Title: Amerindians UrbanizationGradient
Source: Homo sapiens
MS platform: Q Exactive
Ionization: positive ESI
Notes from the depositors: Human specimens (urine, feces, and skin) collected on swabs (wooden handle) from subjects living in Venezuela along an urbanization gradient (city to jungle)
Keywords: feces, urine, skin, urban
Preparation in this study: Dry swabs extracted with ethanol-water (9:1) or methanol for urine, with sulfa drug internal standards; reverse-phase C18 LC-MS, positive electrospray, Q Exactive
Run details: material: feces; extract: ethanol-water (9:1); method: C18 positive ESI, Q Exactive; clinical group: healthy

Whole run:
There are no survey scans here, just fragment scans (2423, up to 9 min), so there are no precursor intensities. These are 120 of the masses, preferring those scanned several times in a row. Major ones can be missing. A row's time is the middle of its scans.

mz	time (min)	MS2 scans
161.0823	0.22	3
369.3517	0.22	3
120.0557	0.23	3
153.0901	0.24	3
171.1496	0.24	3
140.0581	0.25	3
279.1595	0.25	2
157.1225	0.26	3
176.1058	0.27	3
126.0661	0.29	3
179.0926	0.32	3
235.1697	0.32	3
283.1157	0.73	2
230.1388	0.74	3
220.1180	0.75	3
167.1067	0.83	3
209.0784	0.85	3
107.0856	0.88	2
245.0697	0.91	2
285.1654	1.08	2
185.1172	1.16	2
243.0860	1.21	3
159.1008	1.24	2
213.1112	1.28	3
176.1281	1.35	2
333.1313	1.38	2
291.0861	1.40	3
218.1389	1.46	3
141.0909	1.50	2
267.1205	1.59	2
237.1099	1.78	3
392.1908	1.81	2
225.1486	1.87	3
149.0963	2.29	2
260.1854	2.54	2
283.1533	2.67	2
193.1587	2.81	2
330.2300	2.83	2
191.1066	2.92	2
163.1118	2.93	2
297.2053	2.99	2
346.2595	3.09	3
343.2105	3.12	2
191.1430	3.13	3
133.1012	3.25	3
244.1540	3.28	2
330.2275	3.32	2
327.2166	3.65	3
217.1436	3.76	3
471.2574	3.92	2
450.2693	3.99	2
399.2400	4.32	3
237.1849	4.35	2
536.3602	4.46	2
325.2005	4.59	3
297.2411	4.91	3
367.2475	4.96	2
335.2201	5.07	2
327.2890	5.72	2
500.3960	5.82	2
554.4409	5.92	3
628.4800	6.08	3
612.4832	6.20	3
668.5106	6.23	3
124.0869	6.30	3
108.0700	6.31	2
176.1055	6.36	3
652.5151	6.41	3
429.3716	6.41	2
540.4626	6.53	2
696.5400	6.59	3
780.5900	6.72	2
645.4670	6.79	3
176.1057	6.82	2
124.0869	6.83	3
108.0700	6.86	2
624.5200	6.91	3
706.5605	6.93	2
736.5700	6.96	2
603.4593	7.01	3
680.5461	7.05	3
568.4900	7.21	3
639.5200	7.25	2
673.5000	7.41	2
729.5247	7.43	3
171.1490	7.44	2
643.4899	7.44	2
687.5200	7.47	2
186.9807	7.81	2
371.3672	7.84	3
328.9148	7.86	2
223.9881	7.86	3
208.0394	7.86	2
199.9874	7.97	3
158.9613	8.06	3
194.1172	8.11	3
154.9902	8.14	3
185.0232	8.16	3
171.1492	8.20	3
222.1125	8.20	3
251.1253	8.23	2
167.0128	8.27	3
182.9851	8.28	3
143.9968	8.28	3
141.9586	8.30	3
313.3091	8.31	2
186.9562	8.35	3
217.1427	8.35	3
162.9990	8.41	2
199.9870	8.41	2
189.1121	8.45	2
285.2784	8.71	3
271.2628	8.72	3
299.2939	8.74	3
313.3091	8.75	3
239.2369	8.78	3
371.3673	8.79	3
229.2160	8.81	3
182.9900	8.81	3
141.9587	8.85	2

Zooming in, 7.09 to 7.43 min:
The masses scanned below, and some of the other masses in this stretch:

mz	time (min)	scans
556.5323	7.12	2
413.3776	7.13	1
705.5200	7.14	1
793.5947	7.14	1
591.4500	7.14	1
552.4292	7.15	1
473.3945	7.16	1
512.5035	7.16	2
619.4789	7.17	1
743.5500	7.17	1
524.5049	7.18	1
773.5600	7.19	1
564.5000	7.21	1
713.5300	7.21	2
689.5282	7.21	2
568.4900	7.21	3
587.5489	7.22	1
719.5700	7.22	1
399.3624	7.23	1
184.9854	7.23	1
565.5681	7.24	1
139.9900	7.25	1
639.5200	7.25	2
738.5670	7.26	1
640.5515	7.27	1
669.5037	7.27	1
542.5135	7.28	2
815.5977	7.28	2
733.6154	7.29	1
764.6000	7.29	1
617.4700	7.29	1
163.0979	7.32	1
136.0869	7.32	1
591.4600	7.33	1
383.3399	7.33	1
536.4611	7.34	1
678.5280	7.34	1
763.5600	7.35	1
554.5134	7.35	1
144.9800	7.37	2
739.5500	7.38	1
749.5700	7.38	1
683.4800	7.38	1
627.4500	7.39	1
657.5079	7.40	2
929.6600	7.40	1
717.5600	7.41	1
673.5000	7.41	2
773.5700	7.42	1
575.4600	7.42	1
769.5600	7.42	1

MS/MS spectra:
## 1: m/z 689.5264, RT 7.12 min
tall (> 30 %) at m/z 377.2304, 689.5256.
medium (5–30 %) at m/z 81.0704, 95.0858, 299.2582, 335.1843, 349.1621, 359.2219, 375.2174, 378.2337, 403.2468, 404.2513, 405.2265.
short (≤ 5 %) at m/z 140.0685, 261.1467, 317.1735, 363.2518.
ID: Small ions: 95.0858 C7H11+, 81.0704 C6H9+.

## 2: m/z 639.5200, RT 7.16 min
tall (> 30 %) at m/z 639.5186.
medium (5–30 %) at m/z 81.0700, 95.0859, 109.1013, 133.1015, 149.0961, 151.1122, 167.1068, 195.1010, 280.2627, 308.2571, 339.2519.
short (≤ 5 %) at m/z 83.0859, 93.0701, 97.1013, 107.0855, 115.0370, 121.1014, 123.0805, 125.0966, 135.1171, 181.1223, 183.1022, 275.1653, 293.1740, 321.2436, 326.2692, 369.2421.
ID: Small ions: 151.1122 C10H15O+, 109.1013 C8H13+, 107.0855 C8H11+, 97.1013 C7H13+, 95.0859 C7H11+, 93.0701 C7H9+, 83.0859 C6H11+, 81.0700 C6H9+.

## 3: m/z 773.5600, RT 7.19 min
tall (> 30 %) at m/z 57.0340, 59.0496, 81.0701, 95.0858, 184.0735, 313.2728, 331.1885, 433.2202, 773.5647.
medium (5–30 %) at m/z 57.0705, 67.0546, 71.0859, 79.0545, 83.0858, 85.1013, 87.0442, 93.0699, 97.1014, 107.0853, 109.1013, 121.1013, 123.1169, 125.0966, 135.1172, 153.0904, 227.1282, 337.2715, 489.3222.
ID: Small ions: 123.1169 C9H15+, 109.1013 C8H13+, 107.0853 C8H11+, 97.1014 C7H13+, 95.0858 C7H11+, 93.0699 C7H9+, 87.0442 C4H7O2+, 85.1013 C6H13+, 83.0858 C6H11+, 81.0701 C6H9+, 79.0545 C6H7+, 71.0859 C5H11+, 67.0546 C5H7+, 59.0496 C3H7O+, 57.0705 C4H9+, 57.0340 C3H5O+.

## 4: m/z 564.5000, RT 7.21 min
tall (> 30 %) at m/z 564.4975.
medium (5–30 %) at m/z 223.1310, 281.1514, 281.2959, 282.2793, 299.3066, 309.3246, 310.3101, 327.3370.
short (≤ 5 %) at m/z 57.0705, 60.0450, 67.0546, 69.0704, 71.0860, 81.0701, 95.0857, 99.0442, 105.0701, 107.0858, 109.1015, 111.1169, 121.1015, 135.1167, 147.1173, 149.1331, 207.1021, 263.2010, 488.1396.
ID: Probably Cer 33:0;O3, C33H67NO4, as [M+Na]+. This ion alone may not settle the call.
Peak assignments: 57.0705 C4H9+; 69.0704 C5H9+; 71.0860 C5H11+; 81.0701 C6H9+; 95.0857 C7H11+; 99.0442 C5H7O2+; 105.0701 C8H9+; 107.0858 C8H11+; 109.1015 C8H13+; 147.1173 C11H15+; 149.1331 C11H17+; 223.1310 C11H20NaO3+; 263.2010 C17H27O2+; 282.2793 C18H36NO+; 310.3101 C20H40NO+; 564.4975 precursor

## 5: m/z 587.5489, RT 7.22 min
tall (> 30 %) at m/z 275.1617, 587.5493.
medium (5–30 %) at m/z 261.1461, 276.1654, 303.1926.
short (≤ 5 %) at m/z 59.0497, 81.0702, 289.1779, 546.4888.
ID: Tentative composition C36H72N2NaO2+. This ion alone may not settle the call.

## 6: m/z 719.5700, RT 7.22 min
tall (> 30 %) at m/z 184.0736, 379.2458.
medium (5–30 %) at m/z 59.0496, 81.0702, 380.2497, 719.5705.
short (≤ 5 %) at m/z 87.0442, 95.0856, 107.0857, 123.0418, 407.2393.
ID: Tentative composition C39H80N2O7P+. A better scan would help confirm this.

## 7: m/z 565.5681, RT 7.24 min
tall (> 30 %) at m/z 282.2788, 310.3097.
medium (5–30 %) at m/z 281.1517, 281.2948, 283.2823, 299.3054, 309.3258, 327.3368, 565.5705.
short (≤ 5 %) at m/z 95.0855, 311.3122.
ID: Likely N-[2-(hexadecanoylamino)ethyl]octadecanamide, CCCCCCCCCCCCCCCCCC(=O)NCCNC(=O)CCCCCCCCCCCCCCC or a close isomer (C36H72N2O2, [M+H]+). Class: Fatty Acyls.
Peak assignments: 281.2948 C18H37N2+; 282.2788 C18H36NO+; 299.3054 C18H39N2O+; 309.3258 C20H41N2+; 310.3097 C20H40NO+; 327.3368 C20H43N2O+; 565.5705 precursor

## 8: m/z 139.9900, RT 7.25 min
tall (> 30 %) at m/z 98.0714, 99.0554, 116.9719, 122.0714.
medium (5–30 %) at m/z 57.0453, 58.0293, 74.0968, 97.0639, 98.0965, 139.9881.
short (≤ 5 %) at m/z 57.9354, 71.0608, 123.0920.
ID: Not annotated.

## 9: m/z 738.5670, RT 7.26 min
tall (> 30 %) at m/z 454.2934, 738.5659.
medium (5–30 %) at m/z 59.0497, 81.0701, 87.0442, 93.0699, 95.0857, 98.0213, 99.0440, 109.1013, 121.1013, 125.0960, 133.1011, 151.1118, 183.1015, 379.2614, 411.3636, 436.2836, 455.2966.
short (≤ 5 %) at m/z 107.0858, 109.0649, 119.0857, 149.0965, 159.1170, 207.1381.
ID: Tentative formulas, best first: C46H76NO6+ 0.66. If C46H76NO6+: assigned product ions: 454.2934 C28H40NO4+, 436.2836 C28H38NO3+, 411.3636 C29H47O+, 379.2614 C26H35O2+, 207.1381 C13H19O2+, 183.1015 C10H15O3+, 159.1170 C12H15+, 151.1118 C10H15O+, 109.1013 C8H13+, 109.0649 C7H9O+, 99.0440 C5H7O2+, 95.0857 C7H11+, 93.0699 C7H9+, 87.0442 C4H7O2+, 81.0701 C6H9+, 59.0497 C3H7O+.

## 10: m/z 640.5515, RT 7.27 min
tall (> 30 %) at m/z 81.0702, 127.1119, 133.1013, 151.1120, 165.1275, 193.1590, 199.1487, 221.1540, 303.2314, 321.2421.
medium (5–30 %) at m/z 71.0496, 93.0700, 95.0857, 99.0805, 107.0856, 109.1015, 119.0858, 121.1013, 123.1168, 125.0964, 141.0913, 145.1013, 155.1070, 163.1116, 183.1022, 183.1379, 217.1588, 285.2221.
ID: Tentative composition C38H74NO6+. This ion alone may not settle the call.
Peak assignments: 71.0496 C4H7O+; 81.0702 C6H9+; 93.0700 C7H9+; 95.0857 C7H11+; 99.0805 C6H11O+; 107.0856 C8H11+; 109.1015 C8H13+; 119.0858 C9H11+; 123.1168 C9H15+; 127.1119 C8H15O+; 141.0913 C8H13O2+; 145.1013 C11H13+; 151.1120 C10H15O+; 155.1070 C9H15O2+; 163.1116 C11H15O+; 165.1275 C11H17O+; 183.1022 C10H15O3+; 183.1379 C11H19O2+; 193.1590 C13H21O+; 199.1487 C15H19+; 217.1588 C15H21O+; 221.1540 C14H21O2+; 285.2221 C20H29O+; 303.2314 C20H31O2+; 321.2421 C20H33O3+

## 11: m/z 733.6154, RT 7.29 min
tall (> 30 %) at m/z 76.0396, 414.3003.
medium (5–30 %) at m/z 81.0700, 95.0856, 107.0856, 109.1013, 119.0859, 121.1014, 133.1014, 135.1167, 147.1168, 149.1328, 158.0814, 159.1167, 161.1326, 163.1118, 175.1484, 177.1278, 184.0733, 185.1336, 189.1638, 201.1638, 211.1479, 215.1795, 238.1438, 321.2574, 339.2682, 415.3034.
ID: Small ions: 161.1326 C12H17+, 159.1167 C12H15+, 158.0814 C7H12NO3+, 149.1328 C11H17+, 147.1168 C11H15+, 119.0859 C9H11+, 109.1013 C8H13+, 107.0856 C8H11+, 95.0856 C7H11+, 81.0700 C6H9+, 76.0396 C2H6NO2+.

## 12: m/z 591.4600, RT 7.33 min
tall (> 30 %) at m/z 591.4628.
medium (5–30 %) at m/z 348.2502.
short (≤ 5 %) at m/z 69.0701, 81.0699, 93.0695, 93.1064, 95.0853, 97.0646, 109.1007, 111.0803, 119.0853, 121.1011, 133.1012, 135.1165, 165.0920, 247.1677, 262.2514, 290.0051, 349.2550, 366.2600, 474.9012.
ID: Small ions: 165.0920 C10H13O2+, 119.0853 C9H11+, 109.1007 C8H13+, 95.0853 C7H11+, 93.0695 C7H9+, 81.0699 C6H9+, 69.0701 C5H9+.

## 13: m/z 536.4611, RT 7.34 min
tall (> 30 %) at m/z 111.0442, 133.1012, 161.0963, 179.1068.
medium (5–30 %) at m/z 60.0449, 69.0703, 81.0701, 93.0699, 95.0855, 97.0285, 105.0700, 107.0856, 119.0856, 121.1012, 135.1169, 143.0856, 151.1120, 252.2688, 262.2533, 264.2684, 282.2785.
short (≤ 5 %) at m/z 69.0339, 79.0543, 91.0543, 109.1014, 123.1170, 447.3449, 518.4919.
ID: Small ions: 151.1120 C10H15O+, 143.0856 C11H11+, 119.0856 C9H11+, 107.0856 C8H11+, 105.0700 C8H9+, 95.0855 C7H11+, 93.0699 C7H9+, 81.0701 C6H9+, 69.0703 C5H9+, 60.0449 C2H6NO+.

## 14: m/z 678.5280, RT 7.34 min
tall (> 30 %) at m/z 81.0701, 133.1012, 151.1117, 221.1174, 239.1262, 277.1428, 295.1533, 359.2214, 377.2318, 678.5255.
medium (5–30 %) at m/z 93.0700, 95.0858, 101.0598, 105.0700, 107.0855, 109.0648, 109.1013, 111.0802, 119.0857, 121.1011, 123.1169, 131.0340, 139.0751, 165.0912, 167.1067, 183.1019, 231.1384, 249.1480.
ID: Small ions: 123.1169 C9H15+, 119.0857 C9H11+, 109.1013 C8H13+, 107.0855 C8H11+, 105.0700 C8H9+, 95.0858 C7H11+, 93.0700 C7H9+, 81.0701 C6H9+.

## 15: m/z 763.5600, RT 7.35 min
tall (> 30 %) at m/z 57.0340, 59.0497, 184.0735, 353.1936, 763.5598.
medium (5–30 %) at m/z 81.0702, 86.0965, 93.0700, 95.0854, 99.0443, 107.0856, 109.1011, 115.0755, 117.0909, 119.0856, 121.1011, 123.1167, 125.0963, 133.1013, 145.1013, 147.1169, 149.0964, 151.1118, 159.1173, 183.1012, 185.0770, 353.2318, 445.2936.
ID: Small ions: 159.1173 C12H15+, 149.0964 C10H13O+, 147.1169 C11H15+, 145.1013 C11H13+, 123.1167 C9H15+, 119.0856 C9H11+, 109.1011 C8H13+, 107.0856 C8H11+, 99.0443 C5H7O2+, 95.0854 C7H11+, 93.0700 C7H9+, 86.0965 C5H12N+, 81.0702 C6H9+, 59.0497 C3H7O+, 57.0340 C3H5O+.

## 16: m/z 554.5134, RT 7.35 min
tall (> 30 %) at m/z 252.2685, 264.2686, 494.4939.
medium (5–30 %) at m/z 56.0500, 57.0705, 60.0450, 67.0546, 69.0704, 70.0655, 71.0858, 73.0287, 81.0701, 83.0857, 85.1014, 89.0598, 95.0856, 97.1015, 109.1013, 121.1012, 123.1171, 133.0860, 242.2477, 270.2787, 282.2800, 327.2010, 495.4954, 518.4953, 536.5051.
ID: Likely formula C34H67NO4 ([M+H]+, ion C34H68NO4+).
Peak assignments: 56.0500 C3H6N+; 57.0705 C4H9+; 60.0450 C2H6NO+; 67.0546 C5H7+; 69.0704 C5H9+; 70.0655 C4H8N+; 71.0858 C5H11+; 73.0287 C3H5O2+; 81.0701 C6H9+; 83.0857 C6H11+; 85.1014 C6H13+; 95.0856 C7H11+; 97.1015 C7H13+; 109.1013 C8H13+; 123.1171 C9H15+; 242.2477 C15H32NO+; 252.2685 C17H34N+; 264.2686 C18H34N+; 270.2787 C17H36NO+; 282.2800 C18H36NO+; 494.4939 C32H64NO2+ (C2H4O2 lost); 518.4953 C34H64NO2+ (2 H2O lost); 536.5051 C34H66NO3+ (H2O lost)

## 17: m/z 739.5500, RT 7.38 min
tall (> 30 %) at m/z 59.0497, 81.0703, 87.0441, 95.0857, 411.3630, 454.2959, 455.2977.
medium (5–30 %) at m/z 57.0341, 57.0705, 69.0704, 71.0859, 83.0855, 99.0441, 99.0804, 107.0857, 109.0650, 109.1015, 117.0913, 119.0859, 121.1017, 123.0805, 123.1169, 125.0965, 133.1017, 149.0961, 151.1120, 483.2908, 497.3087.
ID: Small ions: 151.1120 C10H15O+, 123.1169 C9H15+, 119.0859 C9H11+, 117.0913 C6H13O2+, 109.1015 C8H13+, 109.0650 C7H9O+, 107.0857 C8H11+, 95.0857 C7H11+, 87.0441 C4H7O2+, 83.0855 C6H11+, 81.0703 C6H9+, 71.0859 C5H11+, 69.0704 C5H9+, 59.0497 C3H7O+, 57.0705 C4H9+, 57.0341 C3H5O+.

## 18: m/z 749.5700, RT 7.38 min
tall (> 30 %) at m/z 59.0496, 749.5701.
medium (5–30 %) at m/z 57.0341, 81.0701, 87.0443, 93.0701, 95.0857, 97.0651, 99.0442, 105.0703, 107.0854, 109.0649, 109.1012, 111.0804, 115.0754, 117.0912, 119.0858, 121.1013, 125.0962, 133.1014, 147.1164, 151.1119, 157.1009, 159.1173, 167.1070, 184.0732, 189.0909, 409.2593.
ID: Tentative formulas, best first: C41H82O9P+ 0.60; C48H77O6+ 0.29. The first would be C41H81O9P as [M+H]+. If C41H82O9P+: fragments: 409.2593 C23H37O6+, 189.0909 C12H13O2+, 167.1070 C10H15O2+, 159.1173 C12H15+, 157.1009 C12H13+, 151.1119 C10H15O+, 147.1164 C11H15+, 119.0858 C9H11+, 117.0912 C6H13O2+, 115.0754 C6H11O2+, 111.0804 C7H11O+, 109.1012 C8H13+, 109.0649 C7H9O+, 107.0854 C8H11+, 105.0703 C8H9+, 99.0442 C5H7O2+, 97.0651 C6H9O+, 95.0857 C7H11+, 93.0701 C7H9+, 87.0443 C4H7O2+, 81.0701 C6H9+, 59.0496 C3H7O+, 57.0341 C3H5O+.

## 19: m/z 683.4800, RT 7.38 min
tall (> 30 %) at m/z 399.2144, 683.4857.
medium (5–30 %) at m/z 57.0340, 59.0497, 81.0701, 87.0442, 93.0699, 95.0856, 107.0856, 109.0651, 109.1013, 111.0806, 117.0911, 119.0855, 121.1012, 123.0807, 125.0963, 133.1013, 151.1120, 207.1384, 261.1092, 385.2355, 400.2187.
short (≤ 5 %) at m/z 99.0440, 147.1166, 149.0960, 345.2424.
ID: Small ions: 151.1120 C10H15O+, 119.0855 C9H11+, 109.1013 C8H13+, 109.0651 C7H9O+, 107.0856 C8H11+, 95.0856 C7H11+, 93.0699 C7H9+, 87.0442 C4H7O2+, 81.0701 C6H9+, 59.0497 C3H7O+, 57.0340 C3H5O+.

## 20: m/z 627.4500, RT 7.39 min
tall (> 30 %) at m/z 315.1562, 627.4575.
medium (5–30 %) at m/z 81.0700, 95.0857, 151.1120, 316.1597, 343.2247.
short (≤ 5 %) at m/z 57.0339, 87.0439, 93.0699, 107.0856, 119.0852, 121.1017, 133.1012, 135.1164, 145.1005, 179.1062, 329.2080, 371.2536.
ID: Small ions: 151.1120 C10H15O+, 95.0857 C7H11+, 81.0700 C6H9+.

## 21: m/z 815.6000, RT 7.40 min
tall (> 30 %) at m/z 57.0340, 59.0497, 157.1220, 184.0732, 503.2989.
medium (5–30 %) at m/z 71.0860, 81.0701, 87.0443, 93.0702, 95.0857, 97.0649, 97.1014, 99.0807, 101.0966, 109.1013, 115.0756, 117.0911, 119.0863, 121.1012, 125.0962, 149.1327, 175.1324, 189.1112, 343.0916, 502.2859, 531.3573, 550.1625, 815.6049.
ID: Small ions: 149.1327 C11H17+, 119.0863 C9H11+, 115.0756 C6H11O2+, 109.1013 C8H13+, 101.0966 C6H13O+, 99.0807 C6H11O+, 97.1014 C7H13+, 95.0857 C7H11+, 93.0702 C7H9+, 87.0443 C4H7O2+, 81.0701 C6H9+, 71.0860 C5H11+, 59.0497 C3H7O+, 57.0340 C3H5O+.

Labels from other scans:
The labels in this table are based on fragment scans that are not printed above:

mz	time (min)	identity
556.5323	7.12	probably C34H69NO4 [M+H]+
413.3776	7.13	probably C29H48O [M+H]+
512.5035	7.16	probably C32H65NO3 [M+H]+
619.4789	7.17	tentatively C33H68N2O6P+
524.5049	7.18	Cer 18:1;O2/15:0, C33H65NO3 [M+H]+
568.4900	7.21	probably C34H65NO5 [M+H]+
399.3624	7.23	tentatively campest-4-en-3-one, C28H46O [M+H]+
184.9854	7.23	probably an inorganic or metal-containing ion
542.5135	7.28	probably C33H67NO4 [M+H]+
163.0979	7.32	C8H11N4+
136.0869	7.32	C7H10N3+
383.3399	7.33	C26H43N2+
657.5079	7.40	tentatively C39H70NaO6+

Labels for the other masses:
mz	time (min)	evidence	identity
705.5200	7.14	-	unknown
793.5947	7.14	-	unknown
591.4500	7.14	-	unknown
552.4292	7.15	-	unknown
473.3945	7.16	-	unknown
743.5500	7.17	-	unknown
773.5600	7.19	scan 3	unknown
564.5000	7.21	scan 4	likely Cer 33:0;O3, C33H67NO4 [M+Na]+
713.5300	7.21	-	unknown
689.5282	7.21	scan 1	unknown
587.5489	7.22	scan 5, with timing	probably [M+Na]+ of the molecule that gives 565.5681 (likely N-[2-(hexadecanoylamino)ethyl]octadecanamide or an isomer), usually a lab contaminant
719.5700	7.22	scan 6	tentatively C39H80N2O7P+
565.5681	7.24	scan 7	likely N-[2-(hexadecanoylamino)ethyl]octadecanamide or an isomer, C36H72N2O2 [M+H]+, usually a lab contaminant
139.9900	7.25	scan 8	unknown
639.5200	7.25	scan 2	unknown
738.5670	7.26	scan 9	unknown
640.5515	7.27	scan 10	tentatively C38H74NO6+
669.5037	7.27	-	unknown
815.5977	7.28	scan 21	unknown
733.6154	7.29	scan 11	unknown
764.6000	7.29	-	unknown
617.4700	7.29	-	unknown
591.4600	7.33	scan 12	unknown
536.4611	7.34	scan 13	unknown
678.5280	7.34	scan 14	unknown
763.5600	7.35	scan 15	unknown
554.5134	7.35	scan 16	probably C34H67NO4 [M+H]+
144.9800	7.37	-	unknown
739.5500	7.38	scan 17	unknown
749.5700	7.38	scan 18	unknown
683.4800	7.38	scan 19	unknown
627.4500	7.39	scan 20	unknown
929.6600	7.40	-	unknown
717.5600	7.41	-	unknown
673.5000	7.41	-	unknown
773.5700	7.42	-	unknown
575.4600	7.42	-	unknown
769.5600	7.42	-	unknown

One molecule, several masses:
- At 7.24 min, 2 masses probably come from one molecule, likely N-[2-(hexadecanoylamino)ethyl]octadecanamide or an isomer (C36H72N2O2), usually a lab contaminant: 565.5681 [M+H]+ and 587.5489 [M+Na]+.